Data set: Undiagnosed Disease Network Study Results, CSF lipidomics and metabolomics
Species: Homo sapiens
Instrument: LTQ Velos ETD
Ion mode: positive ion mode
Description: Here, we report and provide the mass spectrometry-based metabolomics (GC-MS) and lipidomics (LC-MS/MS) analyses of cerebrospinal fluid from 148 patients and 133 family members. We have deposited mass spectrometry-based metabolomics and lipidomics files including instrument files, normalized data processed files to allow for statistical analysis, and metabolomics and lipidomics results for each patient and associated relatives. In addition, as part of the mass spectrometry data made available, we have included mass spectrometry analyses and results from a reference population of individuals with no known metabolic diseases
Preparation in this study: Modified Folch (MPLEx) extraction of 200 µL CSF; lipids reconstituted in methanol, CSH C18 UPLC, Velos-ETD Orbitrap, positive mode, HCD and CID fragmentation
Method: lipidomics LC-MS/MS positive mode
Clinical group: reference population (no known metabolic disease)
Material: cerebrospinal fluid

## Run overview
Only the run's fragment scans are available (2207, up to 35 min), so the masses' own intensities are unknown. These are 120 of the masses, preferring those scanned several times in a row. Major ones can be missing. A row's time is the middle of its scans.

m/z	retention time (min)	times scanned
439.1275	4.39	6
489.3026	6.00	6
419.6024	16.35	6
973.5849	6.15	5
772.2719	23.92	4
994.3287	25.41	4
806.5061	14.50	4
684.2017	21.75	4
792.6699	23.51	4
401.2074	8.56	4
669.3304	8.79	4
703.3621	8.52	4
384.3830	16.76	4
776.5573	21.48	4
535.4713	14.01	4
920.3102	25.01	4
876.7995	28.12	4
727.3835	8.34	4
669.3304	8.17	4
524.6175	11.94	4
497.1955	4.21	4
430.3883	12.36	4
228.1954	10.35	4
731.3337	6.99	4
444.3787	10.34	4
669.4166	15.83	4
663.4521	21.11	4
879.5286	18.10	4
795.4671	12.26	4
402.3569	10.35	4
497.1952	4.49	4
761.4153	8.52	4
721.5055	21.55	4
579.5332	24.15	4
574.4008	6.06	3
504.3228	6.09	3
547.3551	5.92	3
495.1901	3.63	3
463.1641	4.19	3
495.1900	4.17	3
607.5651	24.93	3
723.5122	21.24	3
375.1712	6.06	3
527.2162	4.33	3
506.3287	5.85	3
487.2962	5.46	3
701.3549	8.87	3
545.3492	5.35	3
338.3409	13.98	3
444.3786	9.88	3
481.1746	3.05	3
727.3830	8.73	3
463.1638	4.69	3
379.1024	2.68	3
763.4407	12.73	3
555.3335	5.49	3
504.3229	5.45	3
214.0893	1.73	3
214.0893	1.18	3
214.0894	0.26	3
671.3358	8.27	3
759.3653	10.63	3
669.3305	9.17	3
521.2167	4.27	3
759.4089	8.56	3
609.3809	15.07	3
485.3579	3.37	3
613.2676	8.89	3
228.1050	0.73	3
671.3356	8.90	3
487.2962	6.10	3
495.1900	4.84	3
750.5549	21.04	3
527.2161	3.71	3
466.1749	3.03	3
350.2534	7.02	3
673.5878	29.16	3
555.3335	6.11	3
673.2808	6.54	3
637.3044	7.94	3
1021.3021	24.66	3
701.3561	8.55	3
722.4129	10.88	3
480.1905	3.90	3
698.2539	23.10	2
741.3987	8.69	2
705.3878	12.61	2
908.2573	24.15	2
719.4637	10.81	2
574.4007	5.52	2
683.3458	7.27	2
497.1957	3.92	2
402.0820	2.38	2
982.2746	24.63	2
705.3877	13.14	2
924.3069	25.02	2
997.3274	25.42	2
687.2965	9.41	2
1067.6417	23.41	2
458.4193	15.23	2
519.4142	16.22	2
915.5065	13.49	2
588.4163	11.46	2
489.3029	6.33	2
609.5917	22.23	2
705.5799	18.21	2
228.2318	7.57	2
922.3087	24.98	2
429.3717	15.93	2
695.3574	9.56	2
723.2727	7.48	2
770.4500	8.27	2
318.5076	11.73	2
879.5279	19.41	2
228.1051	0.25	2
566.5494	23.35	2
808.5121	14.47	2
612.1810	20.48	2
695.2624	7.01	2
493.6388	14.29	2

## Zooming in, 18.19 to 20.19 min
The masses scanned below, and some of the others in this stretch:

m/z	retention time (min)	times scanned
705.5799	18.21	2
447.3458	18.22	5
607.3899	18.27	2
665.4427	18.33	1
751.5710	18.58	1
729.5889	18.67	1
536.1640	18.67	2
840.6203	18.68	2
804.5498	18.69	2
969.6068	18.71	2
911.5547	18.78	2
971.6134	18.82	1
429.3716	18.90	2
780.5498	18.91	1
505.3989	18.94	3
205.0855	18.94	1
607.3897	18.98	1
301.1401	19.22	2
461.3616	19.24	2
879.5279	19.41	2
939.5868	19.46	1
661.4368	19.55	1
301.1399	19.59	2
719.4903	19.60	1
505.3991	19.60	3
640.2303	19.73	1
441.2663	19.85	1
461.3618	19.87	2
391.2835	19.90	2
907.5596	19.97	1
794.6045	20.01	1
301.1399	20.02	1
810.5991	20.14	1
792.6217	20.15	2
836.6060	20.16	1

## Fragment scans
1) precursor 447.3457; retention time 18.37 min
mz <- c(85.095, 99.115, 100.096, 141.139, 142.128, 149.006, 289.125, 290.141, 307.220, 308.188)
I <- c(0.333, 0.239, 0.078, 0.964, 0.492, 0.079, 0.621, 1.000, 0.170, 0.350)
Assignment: Best ion formula, uncertain: C28H47O4+. This scan alone may not settle the call. Much of the strong signal is not assigned to this ion.

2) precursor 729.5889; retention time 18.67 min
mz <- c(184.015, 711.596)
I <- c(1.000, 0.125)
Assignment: Best ion formula, uncertain: C41H82N2O6P+. Confidence 0.54.
Assigned peaks: 184.015 C7H7NO3P+

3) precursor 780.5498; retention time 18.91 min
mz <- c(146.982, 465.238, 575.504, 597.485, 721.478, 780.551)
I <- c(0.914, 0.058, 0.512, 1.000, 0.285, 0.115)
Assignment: Ion C42H80NNaO8P+, likely [M+Na]+ of C42H80NO8P; structure open. Confidence 0.83. Class: Glycerophospholipids.
Assigned peaks: 780.551 precursor; 721.478 C39H71NaO8P+; 575.504 C37H67O4+; 465.238 C23H39NaO6P+; 146.982 C2H5NaO4P+

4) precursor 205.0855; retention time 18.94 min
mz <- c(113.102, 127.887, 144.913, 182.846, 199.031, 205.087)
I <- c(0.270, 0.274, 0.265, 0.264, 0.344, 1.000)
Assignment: Best ion formula, uncertain: C12H13O3+.

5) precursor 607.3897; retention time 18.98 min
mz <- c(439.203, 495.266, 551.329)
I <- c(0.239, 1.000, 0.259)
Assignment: Ion C38H56O4P+, likely [M+H]+ of C38H55O4P; structure open. Confidence 0.88. Class: Organic phosphoric acids and derivatives.
Possible structures for C38H55O4P [M+H]+ (probability): CC(C)(C)c1ccc(OP(=O)(Oc2ccc(C(C)(C)C)cc2C(C)(C)C)Oc2ccc(C(C)(C)C)cc2C(C)(C)C)cc1 (in silico): 0.16; (2-tert-butylphenyl) bis(2,4-ditert-butylphenyl) phosphate, CC(C)(C)c1ccc(OP(=O)(Oc2ccccc2C(C)(C)C)Oc2ccc(C(C)(C)C)cc2C(C)(C)C)c(C(C)(C)C)c1: 0.04; something else: 0.80
Assigned peaks: 551.329 C34H48O4P+; 495.266 C30H40O4P+; 439.203 C26H32O4P+

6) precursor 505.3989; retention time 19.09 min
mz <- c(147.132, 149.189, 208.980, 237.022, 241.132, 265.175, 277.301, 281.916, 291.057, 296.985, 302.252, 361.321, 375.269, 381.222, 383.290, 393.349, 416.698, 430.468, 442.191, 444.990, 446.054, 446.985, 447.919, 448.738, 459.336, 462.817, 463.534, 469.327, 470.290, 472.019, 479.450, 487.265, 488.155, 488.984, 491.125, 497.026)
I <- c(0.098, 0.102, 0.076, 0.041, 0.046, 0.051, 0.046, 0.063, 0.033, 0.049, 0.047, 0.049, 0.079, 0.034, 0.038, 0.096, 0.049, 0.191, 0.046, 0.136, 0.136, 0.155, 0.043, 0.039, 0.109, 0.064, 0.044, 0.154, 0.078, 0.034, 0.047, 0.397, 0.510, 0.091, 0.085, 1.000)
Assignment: Best ion formula, uncertain: C30H53N2O4+. This scan alone may not settle the call.

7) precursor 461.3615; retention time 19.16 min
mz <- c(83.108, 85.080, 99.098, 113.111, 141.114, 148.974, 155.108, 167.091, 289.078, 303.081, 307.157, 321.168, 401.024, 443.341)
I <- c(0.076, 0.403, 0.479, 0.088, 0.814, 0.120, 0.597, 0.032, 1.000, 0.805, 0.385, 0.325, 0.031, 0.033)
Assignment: Ion formula C29H49O4+; adduct and structure open. This scan alone may not settle the call. Much of the strong signal is not assigned to this ion.

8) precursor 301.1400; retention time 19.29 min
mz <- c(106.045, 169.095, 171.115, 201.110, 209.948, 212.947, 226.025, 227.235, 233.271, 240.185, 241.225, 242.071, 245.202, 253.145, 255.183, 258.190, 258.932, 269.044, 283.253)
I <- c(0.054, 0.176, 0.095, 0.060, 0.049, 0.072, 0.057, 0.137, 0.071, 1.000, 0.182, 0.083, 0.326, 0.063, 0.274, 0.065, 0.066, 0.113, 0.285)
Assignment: Best ion formula, uncertain: C16H22NaO4+. Another ion of the same compound would help confirm this.

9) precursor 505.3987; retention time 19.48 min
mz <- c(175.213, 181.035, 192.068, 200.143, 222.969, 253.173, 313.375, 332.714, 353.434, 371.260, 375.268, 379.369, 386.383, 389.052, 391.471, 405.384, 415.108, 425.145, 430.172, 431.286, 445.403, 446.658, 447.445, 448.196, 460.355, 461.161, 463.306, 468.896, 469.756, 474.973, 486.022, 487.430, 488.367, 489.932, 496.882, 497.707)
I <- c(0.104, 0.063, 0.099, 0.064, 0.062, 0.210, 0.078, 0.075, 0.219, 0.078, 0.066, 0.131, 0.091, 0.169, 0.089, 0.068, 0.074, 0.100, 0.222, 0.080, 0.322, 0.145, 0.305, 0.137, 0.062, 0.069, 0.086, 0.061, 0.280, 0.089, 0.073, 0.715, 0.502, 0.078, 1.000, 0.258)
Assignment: Best ion formula, uncertain: C30H53N2O4+. Much of the strong signal is not assigned to this ion.

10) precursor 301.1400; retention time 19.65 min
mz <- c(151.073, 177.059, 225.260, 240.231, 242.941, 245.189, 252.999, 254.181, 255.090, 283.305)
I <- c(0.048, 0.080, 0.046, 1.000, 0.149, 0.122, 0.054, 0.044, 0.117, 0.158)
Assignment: Ion formula C16H22NaO4+; adduct and structure open. Another ion of the same compound would help confirm this.

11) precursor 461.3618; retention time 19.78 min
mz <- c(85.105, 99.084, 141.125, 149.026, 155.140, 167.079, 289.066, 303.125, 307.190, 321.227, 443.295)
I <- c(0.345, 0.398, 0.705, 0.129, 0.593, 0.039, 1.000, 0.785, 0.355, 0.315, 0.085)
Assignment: Ion formula C29H49O4+; adduct and structure open. This scan alone may not settle the call. Much of the strong signal is not assigned to this ion.

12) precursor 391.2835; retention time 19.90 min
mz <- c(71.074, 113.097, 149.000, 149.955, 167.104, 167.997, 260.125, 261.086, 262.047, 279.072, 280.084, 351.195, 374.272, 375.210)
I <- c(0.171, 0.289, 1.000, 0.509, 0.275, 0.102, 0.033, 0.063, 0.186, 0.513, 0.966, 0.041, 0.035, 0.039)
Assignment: Best ion formula, uncertain: C24H39O4+. Much of the strong signal is not assigned to this ion.

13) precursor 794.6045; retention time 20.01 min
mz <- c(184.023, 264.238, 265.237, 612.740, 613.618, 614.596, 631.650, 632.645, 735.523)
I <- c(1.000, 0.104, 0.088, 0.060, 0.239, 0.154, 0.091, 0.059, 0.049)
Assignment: Best ion formula, uncertain: C46H85NO7P+.

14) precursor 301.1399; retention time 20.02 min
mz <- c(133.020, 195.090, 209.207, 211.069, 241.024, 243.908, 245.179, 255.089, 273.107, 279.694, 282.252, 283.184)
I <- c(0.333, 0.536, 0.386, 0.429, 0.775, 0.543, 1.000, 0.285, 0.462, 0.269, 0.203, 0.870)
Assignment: Ion formula C16H22NaO4+; adduct and structure open. Another ion of the same compound would help confirm this.

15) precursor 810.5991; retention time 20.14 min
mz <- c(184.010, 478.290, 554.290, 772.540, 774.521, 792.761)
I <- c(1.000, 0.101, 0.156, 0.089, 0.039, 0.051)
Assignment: Best ion formula, uncertain: C46H85NO8P+.

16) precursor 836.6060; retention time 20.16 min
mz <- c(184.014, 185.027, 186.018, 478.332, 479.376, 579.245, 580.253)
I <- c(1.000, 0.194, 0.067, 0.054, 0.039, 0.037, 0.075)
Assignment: Best ion formula, uncertain: C44H86NO13+. This scan alone may not settle the call.

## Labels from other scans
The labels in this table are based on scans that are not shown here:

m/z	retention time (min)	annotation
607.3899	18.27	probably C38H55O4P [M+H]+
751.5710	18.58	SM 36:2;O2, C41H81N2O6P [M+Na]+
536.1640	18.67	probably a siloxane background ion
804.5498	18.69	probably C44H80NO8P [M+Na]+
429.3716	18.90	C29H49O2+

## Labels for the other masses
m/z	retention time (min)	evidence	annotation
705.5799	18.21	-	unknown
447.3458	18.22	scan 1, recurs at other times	tentatively C28H47O4+ (the spectrum may be mixed) (perhaps background, or a peak's tail)
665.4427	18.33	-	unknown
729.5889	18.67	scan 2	tentatively C41H82N2O6P+
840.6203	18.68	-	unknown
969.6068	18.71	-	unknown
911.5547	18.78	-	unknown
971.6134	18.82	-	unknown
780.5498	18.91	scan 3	probably C42H80NO8P [M+Na]+
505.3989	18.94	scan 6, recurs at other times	tentatively C30H53N2O4+ (perhaps background, or a peak's tail)
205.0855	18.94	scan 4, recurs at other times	tentatively C12H13O3+ (perhaps background, or a peak's tail)
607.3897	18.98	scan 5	probably C38H55O4P [M+H]+
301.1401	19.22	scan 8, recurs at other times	tentatively C16H22NaO4+ (perhaps background, or a peak's tail)
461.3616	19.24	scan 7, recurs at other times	probably C29H49O4+ (the spectrum may be mixed) (perhaps background, or a peak's tail)
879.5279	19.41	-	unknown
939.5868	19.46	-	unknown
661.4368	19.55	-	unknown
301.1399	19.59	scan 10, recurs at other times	probably C16H22NaO4+ (perhaps background, or a peak's tail)
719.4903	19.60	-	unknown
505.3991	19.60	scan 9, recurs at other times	tentatively C30H53N2O4+ (the spectrum may be mixed) (perhaps background, or a peak's tail)
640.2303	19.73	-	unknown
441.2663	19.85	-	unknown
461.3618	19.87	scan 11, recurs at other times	probably C29H49O4+ (the spectrum may be mixed) (perhaps background, or a peak's tail)
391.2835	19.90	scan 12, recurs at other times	tentatively C24H39O4+ (the spectrum may be mixed) (perhaps background, or a peak's tail)
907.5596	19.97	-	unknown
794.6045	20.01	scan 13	tentatively C46H85NO7P+
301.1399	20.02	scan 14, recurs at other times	probably C16H22NaO4+ (perhaps background, or a peak's tail)
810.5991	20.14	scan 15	tentatively C46H85NO8P+
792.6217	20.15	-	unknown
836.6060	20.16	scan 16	tentatively C44H86NO13+